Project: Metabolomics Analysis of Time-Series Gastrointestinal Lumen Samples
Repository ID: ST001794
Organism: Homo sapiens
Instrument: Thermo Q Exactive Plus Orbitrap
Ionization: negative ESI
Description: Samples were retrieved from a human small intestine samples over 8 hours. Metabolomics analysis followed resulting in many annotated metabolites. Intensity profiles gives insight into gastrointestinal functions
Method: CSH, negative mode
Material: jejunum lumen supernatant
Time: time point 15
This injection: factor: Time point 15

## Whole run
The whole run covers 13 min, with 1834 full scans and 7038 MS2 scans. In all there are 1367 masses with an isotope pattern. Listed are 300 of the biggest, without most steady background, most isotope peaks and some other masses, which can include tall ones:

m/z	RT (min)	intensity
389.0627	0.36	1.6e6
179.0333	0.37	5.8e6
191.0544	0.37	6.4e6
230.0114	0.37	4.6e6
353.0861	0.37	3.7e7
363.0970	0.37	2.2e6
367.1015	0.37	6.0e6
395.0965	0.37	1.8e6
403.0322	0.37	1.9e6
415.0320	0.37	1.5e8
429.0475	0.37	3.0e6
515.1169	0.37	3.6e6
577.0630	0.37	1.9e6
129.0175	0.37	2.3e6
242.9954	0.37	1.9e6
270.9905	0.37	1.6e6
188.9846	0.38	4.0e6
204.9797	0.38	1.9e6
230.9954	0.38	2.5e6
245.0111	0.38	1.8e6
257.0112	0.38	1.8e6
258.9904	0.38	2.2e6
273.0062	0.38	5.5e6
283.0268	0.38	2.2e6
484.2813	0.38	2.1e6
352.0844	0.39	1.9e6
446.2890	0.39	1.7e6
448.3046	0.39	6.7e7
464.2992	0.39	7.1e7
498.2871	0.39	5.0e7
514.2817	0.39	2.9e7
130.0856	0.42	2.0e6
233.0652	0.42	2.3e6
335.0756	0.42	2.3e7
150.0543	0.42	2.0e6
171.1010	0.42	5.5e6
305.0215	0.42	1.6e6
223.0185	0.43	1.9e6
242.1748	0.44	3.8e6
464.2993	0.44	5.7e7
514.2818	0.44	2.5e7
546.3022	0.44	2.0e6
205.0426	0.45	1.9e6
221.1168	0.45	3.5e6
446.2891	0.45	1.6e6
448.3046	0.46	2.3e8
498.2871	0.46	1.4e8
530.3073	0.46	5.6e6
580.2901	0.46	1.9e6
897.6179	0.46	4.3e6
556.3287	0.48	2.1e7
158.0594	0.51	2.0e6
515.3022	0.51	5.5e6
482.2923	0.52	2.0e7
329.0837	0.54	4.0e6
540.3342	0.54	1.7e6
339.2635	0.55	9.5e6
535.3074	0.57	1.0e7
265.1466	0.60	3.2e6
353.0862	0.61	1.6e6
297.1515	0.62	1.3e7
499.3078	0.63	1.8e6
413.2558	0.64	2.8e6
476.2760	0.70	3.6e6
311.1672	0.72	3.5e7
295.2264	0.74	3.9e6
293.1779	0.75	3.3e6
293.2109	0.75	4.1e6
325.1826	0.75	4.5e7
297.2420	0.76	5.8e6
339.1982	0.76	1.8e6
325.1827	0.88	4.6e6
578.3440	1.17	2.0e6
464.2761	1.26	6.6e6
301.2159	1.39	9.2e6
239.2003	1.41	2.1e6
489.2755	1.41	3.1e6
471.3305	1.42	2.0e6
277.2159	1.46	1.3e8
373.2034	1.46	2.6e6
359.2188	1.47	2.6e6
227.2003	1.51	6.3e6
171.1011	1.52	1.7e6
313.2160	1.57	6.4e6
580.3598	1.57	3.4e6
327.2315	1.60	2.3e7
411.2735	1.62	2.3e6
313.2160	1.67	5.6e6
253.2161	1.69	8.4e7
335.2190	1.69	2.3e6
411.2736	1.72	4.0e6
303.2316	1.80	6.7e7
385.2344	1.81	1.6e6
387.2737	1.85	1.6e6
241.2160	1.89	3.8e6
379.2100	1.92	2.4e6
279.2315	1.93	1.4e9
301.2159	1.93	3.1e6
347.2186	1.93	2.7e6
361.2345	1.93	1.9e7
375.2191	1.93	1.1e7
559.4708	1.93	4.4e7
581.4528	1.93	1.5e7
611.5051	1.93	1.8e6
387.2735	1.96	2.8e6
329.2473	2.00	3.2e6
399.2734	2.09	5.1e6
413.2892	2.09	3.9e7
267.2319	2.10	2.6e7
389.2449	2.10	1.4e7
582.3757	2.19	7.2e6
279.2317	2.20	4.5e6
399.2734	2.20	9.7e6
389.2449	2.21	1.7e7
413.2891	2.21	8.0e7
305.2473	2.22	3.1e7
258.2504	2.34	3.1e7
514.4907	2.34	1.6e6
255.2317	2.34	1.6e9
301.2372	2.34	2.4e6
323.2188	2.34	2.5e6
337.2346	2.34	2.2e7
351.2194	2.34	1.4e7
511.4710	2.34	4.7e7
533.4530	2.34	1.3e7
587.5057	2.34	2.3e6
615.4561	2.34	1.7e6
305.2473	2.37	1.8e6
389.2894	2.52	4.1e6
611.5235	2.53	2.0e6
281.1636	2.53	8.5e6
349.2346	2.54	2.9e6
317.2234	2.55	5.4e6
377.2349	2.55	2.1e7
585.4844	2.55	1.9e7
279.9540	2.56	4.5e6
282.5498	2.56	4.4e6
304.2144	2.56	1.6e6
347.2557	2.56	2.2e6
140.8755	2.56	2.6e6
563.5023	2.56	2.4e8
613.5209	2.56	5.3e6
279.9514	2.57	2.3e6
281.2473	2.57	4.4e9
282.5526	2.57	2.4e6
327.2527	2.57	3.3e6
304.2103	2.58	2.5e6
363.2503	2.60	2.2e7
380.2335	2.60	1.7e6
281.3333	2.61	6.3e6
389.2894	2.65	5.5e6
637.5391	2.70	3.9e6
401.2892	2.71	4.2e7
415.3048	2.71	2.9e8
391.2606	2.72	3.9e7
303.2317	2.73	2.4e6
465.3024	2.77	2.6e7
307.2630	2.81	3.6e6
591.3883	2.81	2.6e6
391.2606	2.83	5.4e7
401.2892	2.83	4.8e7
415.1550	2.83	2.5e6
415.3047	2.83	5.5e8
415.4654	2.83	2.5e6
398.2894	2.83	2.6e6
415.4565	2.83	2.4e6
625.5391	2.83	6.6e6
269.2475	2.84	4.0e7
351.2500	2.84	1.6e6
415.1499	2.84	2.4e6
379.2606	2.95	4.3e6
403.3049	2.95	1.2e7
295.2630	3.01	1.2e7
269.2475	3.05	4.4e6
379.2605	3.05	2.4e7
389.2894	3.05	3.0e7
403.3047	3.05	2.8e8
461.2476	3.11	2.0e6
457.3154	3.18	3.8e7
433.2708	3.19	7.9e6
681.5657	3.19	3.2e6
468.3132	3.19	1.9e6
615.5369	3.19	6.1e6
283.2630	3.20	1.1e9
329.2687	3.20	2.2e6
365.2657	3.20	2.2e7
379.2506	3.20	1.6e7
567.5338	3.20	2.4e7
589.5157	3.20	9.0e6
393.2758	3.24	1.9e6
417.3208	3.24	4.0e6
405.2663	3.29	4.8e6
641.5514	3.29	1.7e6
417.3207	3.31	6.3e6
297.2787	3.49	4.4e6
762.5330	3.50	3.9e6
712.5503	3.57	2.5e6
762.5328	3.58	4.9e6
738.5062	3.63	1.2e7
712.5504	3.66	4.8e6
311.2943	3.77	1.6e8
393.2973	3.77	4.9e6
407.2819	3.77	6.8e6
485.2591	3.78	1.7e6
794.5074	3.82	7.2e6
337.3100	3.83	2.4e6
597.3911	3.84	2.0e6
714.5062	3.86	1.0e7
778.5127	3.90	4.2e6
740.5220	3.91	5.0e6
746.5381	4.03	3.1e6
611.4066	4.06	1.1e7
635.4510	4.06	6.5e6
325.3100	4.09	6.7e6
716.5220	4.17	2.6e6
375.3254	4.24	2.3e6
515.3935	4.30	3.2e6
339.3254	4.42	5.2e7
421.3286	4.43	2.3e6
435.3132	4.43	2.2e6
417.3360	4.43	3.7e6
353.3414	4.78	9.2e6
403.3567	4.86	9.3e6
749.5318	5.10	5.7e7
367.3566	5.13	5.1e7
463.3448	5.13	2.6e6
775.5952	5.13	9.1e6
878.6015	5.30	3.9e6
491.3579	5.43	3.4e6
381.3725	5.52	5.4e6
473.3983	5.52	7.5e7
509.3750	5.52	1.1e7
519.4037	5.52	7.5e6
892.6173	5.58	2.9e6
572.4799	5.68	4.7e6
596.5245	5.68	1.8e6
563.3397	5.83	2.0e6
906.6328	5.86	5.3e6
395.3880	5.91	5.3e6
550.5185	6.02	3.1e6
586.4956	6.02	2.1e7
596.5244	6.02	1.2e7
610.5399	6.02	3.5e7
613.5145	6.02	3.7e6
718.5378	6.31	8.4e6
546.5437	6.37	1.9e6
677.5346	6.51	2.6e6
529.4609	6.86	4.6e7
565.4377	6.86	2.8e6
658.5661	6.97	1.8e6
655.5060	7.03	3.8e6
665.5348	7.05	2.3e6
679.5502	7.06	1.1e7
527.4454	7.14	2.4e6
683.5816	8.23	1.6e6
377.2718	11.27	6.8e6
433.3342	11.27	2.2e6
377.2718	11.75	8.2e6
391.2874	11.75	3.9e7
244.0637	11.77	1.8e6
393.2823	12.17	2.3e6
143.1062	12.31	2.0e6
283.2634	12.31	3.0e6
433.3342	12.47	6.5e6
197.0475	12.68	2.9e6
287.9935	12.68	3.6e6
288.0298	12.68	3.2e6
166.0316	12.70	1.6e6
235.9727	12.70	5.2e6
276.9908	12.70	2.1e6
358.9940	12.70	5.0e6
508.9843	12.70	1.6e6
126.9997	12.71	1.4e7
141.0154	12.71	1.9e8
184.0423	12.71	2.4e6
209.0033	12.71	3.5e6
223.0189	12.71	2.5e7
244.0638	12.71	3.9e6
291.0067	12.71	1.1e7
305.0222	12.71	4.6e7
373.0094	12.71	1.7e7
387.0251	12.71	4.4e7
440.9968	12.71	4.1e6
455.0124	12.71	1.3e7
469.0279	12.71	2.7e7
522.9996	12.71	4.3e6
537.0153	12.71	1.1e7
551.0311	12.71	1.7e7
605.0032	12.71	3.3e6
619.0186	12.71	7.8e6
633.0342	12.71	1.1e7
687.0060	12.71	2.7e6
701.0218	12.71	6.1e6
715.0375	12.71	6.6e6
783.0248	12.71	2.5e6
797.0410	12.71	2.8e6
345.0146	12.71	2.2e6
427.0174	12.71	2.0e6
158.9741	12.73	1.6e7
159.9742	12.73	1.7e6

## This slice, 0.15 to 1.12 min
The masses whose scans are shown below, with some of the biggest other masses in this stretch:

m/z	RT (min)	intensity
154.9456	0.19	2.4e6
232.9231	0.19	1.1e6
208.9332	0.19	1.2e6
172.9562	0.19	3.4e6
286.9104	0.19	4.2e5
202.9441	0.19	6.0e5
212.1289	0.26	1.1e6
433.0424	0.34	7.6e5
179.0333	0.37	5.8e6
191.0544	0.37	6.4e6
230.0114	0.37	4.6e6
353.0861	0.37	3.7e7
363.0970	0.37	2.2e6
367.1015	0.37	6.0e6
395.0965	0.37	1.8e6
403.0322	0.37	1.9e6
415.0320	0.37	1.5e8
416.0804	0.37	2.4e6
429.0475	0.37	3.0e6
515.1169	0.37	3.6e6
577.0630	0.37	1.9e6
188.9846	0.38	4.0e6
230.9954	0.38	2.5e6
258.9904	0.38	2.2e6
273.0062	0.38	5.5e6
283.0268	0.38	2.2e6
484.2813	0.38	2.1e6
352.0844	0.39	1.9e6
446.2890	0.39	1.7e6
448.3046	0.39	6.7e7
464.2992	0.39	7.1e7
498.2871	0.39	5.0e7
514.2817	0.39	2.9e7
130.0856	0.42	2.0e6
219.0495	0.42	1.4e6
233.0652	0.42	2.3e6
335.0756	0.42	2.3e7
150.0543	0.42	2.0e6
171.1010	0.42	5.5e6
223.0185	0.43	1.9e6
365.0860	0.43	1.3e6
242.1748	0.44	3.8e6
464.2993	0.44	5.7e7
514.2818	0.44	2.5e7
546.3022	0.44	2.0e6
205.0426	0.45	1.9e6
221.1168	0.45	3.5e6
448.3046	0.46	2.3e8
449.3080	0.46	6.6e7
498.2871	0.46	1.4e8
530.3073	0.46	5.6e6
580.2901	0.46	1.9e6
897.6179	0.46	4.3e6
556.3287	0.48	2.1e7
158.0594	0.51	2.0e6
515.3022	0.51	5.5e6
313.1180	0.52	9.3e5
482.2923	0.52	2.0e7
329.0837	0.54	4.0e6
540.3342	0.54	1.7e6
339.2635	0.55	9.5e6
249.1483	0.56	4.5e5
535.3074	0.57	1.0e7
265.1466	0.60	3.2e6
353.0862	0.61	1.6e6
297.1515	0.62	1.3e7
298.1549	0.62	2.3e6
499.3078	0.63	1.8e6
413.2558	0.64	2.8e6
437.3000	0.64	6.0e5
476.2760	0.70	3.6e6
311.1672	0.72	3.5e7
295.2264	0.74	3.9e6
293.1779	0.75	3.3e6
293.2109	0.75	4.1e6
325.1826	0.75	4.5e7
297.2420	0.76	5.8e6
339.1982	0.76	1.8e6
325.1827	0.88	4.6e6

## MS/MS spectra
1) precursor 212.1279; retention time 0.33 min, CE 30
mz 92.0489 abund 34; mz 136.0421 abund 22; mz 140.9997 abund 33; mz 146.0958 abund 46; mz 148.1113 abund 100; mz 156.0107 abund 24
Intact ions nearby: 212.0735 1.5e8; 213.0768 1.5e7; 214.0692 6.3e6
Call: Precursor loses CH2O2 + H2O to 148.1113. The spectrum may be mixed.

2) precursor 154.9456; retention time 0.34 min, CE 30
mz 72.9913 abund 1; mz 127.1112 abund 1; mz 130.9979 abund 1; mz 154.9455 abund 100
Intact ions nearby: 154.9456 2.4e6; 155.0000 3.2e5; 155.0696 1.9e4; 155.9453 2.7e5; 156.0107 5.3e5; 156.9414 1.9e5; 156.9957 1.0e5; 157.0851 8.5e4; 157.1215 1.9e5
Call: Tentative composition C7HCl2-. Possibly formed in the source.

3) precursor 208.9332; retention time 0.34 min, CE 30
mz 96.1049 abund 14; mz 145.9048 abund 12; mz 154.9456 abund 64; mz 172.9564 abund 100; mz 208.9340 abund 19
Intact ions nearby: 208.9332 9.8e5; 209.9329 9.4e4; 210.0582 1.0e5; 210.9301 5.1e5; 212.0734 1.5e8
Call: C7H4Cl3O-; most likely C7H5Cl3O as [M-H]-. No structure assigned.
Peaks:
- 172.9564 = C7H3Cl2O-
- 208.9340 = C7H4Cl3O- precursor

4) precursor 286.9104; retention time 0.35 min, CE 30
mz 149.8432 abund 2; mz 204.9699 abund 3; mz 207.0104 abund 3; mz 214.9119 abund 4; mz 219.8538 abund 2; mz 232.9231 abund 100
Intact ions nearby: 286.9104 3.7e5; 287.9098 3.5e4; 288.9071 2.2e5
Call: Reads as metal adduct ion.

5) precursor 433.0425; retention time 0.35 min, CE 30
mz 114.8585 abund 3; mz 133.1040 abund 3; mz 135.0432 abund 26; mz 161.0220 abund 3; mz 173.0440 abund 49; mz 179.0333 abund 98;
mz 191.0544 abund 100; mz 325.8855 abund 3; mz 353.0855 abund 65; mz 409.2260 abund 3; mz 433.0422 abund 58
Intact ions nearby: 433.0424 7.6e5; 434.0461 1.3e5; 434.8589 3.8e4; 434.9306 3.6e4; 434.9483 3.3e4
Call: C16H17O12S-; most likely C16H18O12S as [M-H]-. No structure assigned. Class: Organooxygen compounds.
Peaks:
- 173.0440 = C7H9O5-
- 179.0333 = C9H7O4-
- 191.0544 = C7H11O6-
- 353.0855 = C16H17O9-
- 433.0422 = C16H17O12S- precursor

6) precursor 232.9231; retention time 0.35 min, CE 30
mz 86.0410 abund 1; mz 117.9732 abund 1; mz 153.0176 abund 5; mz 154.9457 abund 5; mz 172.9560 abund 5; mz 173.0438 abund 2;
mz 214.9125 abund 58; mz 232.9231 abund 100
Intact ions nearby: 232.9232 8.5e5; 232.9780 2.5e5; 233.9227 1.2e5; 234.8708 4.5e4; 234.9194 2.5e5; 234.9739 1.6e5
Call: Reads as inorganic or metal-containing ion.

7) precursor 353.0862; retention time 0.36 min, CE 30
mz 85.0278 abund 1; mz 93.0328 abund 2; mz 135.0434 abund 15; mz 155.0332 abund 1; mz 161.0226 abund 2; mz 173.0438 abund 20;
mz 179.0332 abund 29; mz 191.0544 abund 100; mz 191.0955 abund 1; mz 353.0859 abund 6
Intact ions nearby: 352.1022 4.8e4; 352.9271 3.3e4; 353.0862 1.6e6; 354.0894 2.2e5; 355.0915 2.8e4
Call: [M-H]- of Chlorogenic Acid (C16H18O9); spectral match. O=C(C=Cc1ccc(O)c(O)c1)OC1CC(O)(C(=O)O)CC(O)C1O Ambiguous: Cryptochlorogenic acid (O=C(C=Cc1ccc(O)c(O)c1)OC1C(O)CC(O)(C(=O)O)CC1O) fits too.
Peaks:
- 135.0434 = C8H7O2-
- 155.0332 = C7H7O4-
- 161.0226 = C9H5O3-
- 173.0438 = C7H9O5-
- 179.0332 = C9H7O4-
- 191.0544 = C7H11O6-
- 353.0859 = C16H17O9- precursor

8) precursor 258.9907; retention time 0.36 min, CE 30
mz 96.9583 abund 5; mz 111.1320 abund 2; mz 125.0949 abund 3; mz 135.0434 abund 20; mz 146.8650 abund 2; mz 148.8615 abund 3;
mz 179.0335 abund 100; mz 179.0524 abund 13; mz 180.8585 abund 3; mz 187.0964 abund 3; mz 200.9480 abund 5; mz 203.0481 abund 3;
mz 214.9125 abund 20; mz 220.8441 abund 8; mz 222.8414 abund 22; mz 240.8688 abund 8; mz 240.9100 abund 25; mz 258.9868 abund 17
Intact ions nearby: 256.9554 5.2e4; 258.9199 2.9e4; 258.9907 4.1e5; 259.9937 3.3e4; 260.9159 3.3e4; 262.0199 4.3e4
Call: C9H7O7S-; most likely C9H8O7S as [M-H]-. No structure assigned. This scan alone may not settle the call.
Peaks:
- 135.0434 = C8H7O2-
- 179.0335 = C9H7O4-

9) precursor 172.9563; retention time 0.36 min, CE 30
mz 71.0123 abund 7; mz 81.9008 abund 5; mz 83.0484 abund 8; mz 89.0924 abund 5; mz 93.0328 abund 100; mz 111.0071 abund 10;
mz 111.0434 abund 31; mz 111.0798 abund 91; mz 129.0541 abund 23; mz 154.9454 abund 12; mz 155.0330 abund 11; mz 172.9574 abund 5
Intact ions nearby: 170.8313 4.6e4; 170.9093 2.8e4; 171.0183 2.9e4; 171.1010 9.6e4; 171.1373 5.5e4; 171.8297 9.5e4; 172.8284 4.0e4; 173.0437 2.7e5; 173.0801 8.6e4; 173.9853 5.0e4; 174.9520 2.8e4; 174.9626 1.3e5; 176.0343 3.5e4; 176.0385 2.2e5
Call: Tentative composition C7H3Cl2O-. Possibly formed in the source.

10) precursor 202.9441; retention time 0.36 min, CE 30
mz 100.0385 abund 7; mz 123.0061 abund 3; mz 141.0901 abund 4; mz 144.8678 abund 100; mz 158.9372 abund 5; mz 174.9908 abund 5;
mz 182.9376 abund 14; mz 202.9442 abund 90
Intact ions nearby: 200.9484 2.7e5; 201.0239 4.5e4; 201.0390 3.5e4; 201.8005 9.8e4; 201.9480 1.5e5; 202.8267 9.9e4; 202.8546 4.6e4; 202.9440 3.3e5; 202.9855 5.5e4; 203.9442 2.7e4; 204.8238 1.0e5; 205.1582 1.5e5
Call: Reads as inorganic or metal-containing ion.

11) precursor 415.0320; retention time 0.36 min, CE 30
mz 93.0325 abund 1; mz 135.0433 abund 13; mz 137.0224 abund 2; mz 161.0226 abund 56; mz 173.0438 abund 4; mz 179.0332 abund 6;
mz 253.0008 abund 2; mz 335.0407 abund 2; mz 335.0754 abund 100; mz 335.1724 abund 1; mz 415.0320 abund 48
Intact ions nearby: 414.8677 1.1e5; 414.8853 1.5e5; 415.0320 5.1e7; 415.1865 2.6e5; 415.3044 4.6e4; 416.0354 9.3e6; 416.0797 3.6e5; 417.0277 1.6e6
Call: Tentative composition C16H15O11S-.
Peaks:
- 135.0433 = C8H7O2-
- 161.0226 = C9H5O3-
- 179.0332 = C9H7O4-
- 335.0754 = C16H15O8-
- 415.0320 = C16H15O11S- precursor
Chance of each structure for C16H16O11S [M-H]-:
- O=C(C=Cc1ccc(O)c(O)c1)OC1CC(C(=O)O)=CC(O)C1OS(=O)(=O)O, p=27%
- other, p=73%

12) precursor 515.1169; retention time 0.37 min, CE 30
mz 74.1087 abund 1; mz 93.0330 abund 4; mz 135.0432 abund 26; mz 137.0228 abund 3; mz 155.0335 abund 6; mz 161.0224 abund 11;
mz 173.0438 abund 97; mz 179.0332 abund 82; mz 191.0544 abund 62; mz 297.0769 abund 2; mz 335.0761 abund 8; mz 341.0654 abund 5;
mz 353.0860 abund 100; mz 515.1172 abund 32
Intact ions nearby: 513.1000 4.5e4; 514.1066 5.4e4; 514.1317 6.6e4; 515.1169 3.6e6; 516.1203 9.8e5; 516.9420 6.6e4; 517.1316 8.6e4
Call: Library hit: 3,4-di-O-caffeoylquinic acid; C25H24O12; [M-H]-; O=C(C=Cc1ccc(O)c(O)c1)OC1CC(O)(C(=O)O)CC(O)C1OC(=O)C=Cc1ccc(O)c(O)c1. Belongs to Organooxygen compounds.
Peaks:
- 137.0228 = C7H5O3-
- 155.0335 = C7H7O4-
- 161.0224 = C9H5O3- (*C(=O)C=Cc1ccc(O)c(O)c1)
- 173.0438 = C7H9O5-
- 179.0332 = C9H7O4- caffeate
- 191.0544 = C7H11O6- quinate
- 335.0761 = C16H15O8-
- 353.0860 = C16H17O9-
- 515.1172 = C25H23O12- precursor

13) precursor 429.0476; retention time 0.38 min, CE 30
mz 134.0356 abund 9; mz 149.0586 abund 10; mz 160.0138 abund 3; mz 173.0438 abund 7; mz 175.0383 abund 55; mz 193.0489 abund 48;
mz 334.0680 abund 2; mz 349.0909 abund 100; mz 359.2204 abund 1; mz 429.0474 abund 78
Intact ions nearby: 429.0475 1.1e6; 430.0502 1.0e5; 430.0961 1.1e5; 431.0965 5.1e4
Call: C17H17O11S-; most likely C17H18O11S as [M-H]-. No structure assigned. Class: Cinnamic acids and derivatives.
Peaks:
- 173.0438 = C7H9O5-
- 175.0383 = C10H7O3-
- 193.0489 = C10H9O4-
- 349.0909 = C17H17O8-
- 429.0474 = C17H17O11S- precursor
Chance of each structure for C17H18O11S [M-H]-:
- COc1cc(C=CC(=O)OC2CC3(O)CC(OC3=O)C2O)ccc1OS(=O)(=O)O (in silico), p=13%
- COc1cc(C=CC(=O)OC2C(O)CC3(O)CC2OC3=O)ccc1OS(=O)(=O)O (in silico), p=4%
- COc1cc(C=CC(=O)OC2CC(C(=O)O)=CC(O)C2OS(=O)(=O)O)ccc1O (in silico), p=3%
- other, p=80%

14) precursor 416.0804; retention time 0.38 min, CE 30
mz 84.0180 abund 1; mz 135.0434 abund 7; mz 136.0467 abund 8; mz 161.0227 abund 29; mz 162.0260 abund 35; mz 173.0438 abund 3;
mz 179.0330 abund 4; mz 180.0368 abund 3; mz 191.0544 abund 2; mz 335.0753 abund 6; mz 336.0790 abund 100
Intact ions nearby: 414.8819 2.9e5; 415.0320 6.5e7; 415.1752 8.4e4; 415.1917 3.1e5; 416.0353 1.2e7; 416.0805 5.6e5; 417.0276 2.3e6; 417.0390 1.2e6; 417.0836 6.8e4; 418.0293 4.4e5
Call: Appears at about the same time as scan 7, and the two masses fit one molecule, C16H18O9, as [M-H]- there and [M+NO3]- here. That would make the ion C16H18NO12-.

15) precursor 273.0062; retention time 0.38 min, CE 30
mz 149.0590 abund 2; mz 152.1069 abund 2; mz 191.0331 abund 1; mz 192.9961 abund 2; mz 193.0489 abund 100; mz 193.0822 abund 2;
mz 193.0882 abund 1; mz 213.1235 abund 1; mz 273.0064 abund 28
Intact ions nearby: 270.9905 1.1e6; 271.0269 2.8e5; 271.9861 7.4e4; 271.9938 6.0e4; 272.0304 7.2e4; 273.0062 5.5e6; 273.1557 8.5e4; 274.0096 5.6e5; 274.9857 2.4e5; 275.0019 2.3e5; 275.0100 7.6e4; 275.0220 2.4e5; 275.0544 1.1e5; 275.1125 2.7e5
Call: C10H9O7S-; most likely C10H10O7S as [M-H]-. No structure assigned.
Peaks:
- 193.0489 = C10H9O4-
- 273.0064 = C10H9O7S- precursor

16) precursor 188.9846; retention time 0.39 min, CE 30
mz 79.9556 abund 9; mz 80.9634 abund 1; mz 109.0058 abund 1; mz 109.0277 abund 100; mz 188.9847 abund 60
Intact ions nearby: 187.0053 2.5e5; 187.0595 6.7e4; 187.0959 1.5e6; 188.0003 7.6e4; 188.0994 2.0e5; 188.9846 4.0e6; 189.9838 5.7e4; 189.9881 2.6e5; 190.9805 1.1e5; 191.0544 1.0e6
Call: Tentative composition C6H5O5S-. The call may need more than this one scan. Some main peaks are unassigned, so the spectrum may be mixed.

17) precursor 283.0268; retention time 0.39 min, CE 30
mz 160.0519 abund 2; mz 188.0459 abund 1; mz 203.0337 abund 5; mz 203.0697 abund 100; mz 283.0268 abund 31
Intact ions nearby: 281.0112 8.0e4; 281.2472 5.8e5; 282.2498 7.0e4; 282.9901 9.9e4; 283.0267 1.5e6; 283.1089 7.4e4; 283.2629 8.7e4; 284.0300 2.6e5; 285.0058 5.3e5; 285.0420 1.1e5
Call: C12H11O6S-; most likely C12H12O6S as [M-H]-. No structure assigned.
Peaks:
- 203.0337 = C11H7O4-
- 203.0697 = C12H11O3-
- 283.0268 = C12H11O6S- precursor

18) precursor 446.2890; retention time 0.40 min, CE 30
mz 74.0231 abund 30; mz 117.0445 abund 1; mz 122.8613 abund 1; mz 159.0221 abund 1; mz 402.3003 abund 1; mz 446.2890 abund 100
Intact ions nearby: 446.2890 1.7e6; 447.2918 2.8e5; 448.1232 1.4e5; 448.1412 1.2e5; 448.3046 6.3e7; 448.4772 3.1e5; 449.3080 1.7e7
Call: Tentative composition C26H40NO5-.

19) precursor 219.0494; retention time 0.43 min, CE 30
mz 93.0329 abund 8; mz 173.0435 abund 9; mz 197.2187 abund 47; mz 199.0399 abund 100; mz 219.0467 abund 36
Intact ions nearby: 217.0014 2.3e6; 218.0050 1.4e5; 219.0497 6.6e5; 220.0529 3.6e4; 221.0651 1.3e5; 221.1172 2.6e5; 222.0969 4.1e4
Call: Tentative composition C8H11O7-. This ion alone may not settle the call. Some main peaks are unassigned, so the spectrum may be mixed.

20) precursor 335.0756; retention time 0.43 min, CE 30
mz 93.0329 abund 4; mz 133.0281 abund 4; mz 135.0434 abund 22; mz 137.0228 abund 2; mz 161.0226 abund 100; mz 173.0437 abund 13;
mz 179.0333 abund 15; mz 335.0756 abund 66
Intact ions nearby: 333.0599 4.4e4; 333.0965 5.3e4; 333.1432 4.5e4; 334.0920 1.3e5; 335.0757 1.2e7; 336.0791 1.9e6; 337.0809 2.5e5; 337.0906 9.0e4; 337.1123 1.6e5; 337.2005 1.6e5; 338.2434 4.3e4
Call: Tentative composition C16H15O8-. Class: Cinnamic acids and derivatives.
Peaks:
- 135.0434 = C8H7O2-
- 161.0226 = C9H5O3-
- 173.0437 = C7H9O5-
- 179.0333 = C9H7O4-
- 335.0756 = C16H15O8- precursor

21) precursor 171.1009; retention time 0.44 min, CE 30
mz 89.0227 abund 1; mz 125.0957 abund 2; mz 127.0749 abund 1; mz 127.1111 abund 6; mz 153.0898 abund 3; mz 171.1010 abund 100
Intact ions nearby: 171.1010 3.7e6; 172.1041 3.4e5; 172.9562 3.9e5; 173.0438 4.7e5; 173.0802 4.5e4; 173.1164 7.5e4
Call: Composition C9H15O3-; not identified further.
Peaks:
- 125.0957 = C8H13O-
- 127.0749 = C7H11O2-
- 127.1111 = C8H15O-
- 171.1010 = C9H15O3- precursor

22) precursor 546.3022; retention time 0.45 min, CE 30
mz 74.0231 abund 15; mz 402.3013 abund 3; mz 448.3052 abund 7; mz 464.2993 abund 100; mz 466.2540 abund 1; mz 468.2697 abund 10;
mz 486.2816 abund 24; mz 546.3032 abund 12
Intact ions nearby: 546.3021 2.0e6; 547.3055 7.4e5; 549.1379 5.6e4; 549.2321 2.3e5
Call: Composition C28H43F3NO6-; not identified further. This ion alone may not settle the call.
Peaks:
- 464.2993 = C26H42NO6-
- 468.2697 = C26H37F3NO3-
- 486.2816 = C26H39F3NO4-
- 546.3032 = C28H43F3NO6- precursor

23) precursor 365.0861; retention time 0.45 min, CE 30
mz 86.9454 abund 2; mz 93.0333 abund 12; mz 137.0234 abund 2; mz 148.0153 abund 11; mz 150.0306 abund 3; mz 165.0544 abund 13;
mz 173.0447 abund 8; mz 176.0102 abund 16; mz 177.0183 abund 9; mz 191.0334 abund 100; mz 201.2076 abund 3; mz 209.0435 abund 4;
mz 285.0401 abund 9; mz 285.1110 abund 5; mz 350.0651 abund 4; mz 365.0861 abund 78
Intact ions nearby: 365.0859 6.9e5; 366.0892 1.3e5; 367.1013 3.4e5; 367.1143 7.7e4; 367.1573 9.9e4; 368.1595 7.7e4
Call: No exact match. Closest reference: 3-O-Feruloylquinic acid, COc1cc(C=CC(=O)OC2CC(O)(C(=O)O)CC(O)C2O)ccc1O ([M-H-H2O]- 349.0929), shifted by +15.9949 (+O). (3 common, 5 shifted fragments) Ion formula C17H17O9-. Likely change: an extra oxygen (hydroxylated or oxidized form). The formula is firmer than the structure.
Peaks:
- 93.0333 = C6H5O-
- 137.0234 = C7H5O3-
- 165.0544 = C9H9O3-
- 173.0447 = C7H9O5-
- 191.0334 = C10H7O4-
- 209.0435 = C10H9O5-
- 365.0861 = C17H17O9- precursor

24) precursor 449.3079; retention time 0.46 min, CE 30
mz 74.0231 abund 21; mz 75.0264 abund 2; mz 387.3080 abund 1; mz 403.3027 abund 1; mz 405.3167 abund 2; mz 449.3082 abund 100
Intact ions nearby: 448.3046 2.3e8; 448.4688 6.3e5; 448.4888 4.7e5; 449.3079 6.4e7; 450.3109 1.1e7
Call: Composition C26H42NO5-; not identified further. What was isolated is the M+1 isotope of that ion.

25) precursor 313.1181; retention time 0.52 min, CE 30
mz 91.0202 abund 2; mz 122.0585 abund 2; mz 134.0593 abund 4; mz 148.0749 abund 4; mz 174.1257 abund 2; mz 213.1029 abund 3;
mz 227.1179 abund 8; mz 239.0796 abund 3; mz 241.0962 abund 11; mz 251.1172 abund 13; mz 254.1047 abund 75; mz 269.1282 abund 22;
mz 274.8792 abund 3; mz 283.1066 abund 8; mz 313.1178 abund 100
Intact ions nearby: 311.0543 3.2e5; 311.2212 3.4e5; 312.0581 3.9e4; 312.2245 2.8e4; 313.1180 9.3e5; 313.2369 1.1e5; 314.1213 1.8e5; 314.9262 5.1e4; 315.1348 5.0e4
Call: Level 4: C17H17N2O4-.
Peaks:
- 134.0593 = C8H8NO-
- 148.0749 = C9H10NO-
- 227.1179 = C14H15N2O-
- 241.0962 = C14H13N2O2-
- 251.1172 = C16H15N2O-
- 254.1047 = C15H14N2O2-•
- 269.1282 = C16H17N2O2-
- 283.1066 = C16H15N2O3-
- 313.1178 = C17H17N2O4- precursor

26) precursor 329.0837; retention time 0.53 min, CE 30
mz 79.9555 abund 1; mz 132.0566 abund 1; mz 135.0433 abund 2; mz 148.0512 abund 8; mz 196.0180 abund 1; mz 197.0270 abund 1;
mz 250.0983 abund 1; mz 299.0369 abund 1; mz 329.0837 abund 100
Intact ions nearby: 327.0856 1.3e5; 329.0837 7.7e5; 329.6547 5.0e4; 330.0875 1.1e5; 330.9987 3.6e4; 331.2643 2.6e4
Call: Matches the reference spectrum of 4,4'-Sulfonylbis[2-(prop-2-en-1-yl)phenol]. Formula C18H18O4S, ion [M-H]-, structure C=CCc1cc(S(=O)(=O)c2ccc(O)c(CC=C)c2)ccc1O.
Peaks:
- 132.0566 = C9H8O-•
- 135.0433 = C8H7O2-
- 148.0512 = C9H8O2-•
- 196.0180 = C9H8O3S-•
- 250.0983 = C17H14O2-•
- 299.0369 = C16H11O4S-
- 329.0837 = C18H17O4S- precursor

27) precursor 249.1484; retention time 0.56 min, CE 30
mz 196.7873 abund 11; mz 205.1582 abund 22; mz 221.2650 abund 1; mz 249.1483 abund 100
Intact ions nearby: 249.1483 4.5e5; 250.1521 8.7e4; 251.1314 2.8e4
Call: Composition C15H21O3-; not identified further.
Peaks:
- 205.1582 = C14H21O-
- 249.1483 = C15H21O3- precursor
Chance of each structure for C15H22O3 [M-H]-:
- 3,5-Di-Tert-Butyl-4-Hydroxybenzoic Acid, CC(C)(C)c1cc(C(=O)O)cc(C(C)(C)C)c1O, p=25%
- other, p=75%

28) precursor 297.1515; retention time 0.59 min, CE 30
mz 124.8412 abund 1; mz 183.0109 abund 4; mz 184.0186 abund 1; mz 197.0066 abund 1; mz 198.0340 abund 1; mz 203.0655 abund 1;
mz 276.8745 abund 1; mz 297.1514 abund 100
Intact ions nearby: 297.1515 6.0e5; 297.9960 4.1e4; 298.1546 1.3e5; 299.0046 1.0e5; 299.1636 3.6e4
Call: C16H25O3S-; most likely C16H26O3S as [M-H]-. No structure assigned. Class: Benzene and substituted derivatives.
Peaks:
- 183.0109 = C8H7O3S-
- 184.0186 = C8H8O3S-•
- 198.0340 = C9H10O3S-•
- 297.1514 = C16H25O3S- precursor
Chance of each structure for C16H26O3S [M-H]-:
- 4-decan-2-ylbenzenesulfonic acid, CCCCCCCCC(C)c1ccc(S(=O)(=O)O)cc1, p=23%
- 4-decan-3-ylbenzenesulfonic acid, CCCCCCCC(CC)c1ccc(S(=O)(=O)O)cc1, p=6%
- C10-LAS, CCCCCCC(CCC)c1ccc(S(=O)(=O)O)cc1, p=4%
- 4-decan-5-ylbenzenesulfonic acid, CCCCCC(CCCC)c1ccc(S(=O)(=O)O)cc1, p=4%
- other, p=63%

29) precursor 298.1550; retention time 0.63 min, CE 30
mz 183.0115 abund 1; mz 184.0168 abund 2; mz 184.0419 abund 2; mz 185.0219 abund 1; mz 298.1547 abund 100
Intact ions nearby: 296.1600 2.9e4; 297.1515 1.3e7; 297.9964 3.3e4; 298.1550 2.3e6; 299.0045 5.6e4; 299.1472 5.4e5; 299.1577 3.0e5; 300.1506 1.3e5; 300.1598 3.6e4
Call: Composition C16H25O3S-; not identified further. What was isolated is the M+1 isotope of that ion.

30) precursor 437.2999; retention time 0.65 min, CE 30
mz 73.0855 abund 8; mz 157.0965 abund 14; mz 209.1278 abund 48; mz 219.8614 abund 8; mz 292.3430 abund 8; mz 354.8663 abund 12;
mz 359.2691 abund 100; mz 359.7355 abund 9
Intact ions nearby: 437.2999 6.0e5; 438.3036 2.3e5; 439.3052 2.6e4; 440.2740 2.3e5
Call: Candidate ion formulas, none certain: C24H41N2O5- 0.54. The first would be C24H42N2O5 as [M-H]-. Under C24H41N2O5-: fragment formulas: 359.2691 C22H35N2O2-, 209.1278 C11H17N2O2-, 157.0965 C7H13N2O2-.

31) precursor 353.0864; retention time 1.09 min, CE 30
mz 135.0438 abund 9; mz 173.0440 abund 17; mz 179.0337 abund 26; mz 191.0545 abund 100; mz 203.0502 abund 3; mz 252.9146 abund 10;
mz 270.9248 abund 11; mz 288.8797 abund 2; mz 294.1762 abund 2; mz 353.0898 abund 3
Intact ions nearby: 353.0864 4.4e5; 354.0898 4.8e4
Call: [M-H]- of C16H18O9, probably Chlorogenic Acid, O=C(C=Cc1ccc(O)c(O)c1)OC1CC(O)(C(=O)O)CC(O)C1O.
Peaks:
- 135.0438 = C8H7O2- (*C=Cc1ccc(O)c(O)c1)
- 173.0440 = C7H9O5- (*C1CC(O)(C(=O)O)CC(O)C1O)
- 179.0337 = C9H7O4- caffeate
- 191.0545 = C7H11O6- quinate
Chance of each structure for C16H18O9 [M-H]-:
- Chlorogenic Acid, O=C(C=Cc1ccc(O)c(O)c1)OC1CC(O)(C(=O)O)CC(O)C1O, p=73%
- 1-Caffeoylquinic acid, O=C(C=Cc1ccc(O)c(O)c1)OC1(C(=O)O)CC(O)C(O)C(O)C1, p=5%
- Cryptochlorogenic acid, O=C(C=Cc1ccc(O)c(O)c1)OC1C(O)CC(O)(C(=O)O)CC1O, p=5%
- other, p=17%

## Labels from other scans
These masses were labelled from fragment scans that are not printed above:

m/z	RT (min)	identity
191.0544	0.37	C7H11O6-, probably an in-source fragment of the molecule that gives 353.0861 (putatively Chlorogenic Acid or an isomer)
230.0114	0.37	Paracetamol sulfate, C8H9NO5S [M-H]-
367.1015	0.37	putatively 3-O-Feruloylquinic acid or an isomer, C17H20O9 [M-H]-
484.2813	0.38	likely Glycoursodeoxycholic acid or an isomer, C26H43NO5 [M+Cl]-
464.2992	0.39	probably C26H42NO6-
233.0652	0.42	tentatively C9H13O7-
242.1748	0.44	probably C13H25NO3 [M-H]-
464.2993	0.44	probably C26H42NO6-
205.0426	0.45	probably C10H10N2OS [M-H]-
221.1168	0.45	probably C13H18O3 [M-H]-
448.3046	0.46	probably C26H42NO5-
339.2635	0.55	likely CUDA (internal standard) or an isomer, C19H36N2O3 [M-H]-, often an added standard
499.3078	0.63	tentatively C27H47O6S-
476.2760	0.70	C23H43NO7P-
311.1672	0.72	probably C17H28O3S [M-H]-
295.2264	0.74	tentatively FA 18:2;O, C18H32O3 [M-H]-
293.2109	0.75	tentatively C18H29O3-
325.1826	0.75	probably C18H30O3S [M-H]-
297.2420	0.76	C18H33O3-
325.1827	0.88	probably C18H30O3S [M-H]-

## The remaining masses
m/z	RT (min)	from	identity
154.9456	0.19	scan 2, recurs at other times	tentatively C7HCl2- (perhaps background, or a peak's tail)
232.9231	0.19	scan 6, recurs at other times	probably an inorganic or metal-containing ion (perhaps background, or a peak's tail)
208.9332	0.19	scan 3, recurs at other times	probably C7H5Cl3O [M-H]- (perhaps background, or a peak's tail)
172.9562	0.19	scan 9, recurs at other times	tentatively C7H3Cl2O- (perhaps background, or a peak's tail)
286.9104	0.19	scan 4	probably a metal adduct ion
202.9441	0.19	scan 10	probably an inorganic or metal-containing ion
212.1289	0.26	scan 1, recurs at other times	unknown (perhaps background, or a peak's tail)
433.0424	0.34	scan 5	probably C16H18O12S [M-H]-
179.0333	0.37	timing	probably an in-source fragment of the molecule that gives 353.0861 (putatively Chlorogenic Acid or an isomer)
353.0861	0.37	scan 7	putatively Chlorogenic Acid or an isomer, C16H18O9 [M-H]-
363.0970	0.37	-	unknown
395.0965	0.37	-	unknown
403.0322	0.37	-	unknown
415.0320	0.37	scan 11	tentatively C16H15O11S-
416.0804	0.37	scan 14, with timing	probably [M+NO3]- of the molecule that gives 353.0861 (putatively Chlorogenic Acid or an isomer)
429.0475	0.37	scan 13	probably C17H18O11S [M-H]-
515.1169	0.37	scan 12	putatively 3,4-di-O-caffeoylquinic acid, C25H24O12 [M-H]-
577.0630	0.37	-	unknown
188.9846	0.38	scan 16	tentatively C6H5O5S- (the spectrum may be mixed)
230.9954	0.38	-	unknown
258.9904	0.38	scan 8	probably C9H8O7S [M-H]-
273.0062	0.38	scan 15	probably C10H10O7S [M-H]-
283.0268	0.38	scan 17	probably C12H12O6S [M-H]-
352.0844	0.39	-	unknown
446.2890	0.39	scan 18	tentatively C26H40NO5-
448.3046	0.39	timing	probably [M-H]- of the molecule that gives 484.2813 (likely Glycoursodeoxycholic acid or an isomer)
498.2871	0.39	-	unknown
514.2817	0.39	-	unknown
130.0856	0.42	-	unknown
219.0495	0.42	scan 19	tentatively C8H11O7- (the spectrum may be mixed)
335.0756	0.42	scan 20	tentatively C16H15O8-
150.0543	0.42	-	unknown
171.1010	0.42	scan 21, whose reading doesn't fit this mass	unknown
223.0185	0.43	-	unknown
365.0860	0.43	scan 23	C17H17O9-
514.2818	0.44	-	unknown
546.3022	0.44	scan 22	probably C28H43F3NO6-
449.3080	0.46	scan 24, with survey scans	probably an isotope peak of 448.3046
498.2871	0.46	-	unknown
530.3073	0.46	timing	probably [M-H+CH3COONa]- of the molecule that gives 448.3046 (C26H43NO5)
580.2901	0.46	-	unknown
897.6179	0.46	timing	probably [2M-H]- of the molecule that gives 448.3046 (C26H43NO5)
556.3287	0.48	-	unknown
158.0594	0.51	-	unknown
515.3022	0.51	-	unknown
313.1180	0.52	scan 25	C17H17N2O4-
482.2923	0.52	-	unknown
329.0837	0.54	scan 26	putatively 4,4'-Sulfonylbis[2-(prop-2-en-1-yl)phenol], C18H18O4S [M-H]-, usually a lab contaminant
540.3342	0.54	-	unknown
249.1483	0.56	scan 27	C15H21O3-
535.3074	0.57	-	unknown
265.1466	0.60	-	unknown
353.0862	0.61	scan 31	likely Chlorogenic Acid, C16H18O9 [M-H]-
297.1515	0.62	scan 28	probably C16H26O3S [M-H]-
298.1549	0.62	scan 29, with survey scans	probably an isotope peak of 297.1515
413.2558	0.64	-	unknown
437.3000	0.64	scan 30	unknown
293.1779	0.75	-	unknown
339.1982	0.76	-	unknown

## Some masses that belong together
- At 0.37 min, 4 masses probably come from one molecule, putatively Chlorogenic Acid or an isomer (C16H18O9): 353.0861 [M-H]-, 416.0804 [M+NO3]-, 179.0333 fragment and 191.0544 fragment.
- At 0.38 min, 2 masses probably come from one molecule, likely Glycoursodeoxycholic acid or an isomer (C26H43NO5): 484.2813 [M+Cl]- and 448.3046 [M-H]-.
- At 0.46 min, 3 masses probably come from one molecule, C26H43NO5: 448.3046 [M-H]-, 530.3073 [M-H+CH3COONa]- and 897.6179 [2M-H]-.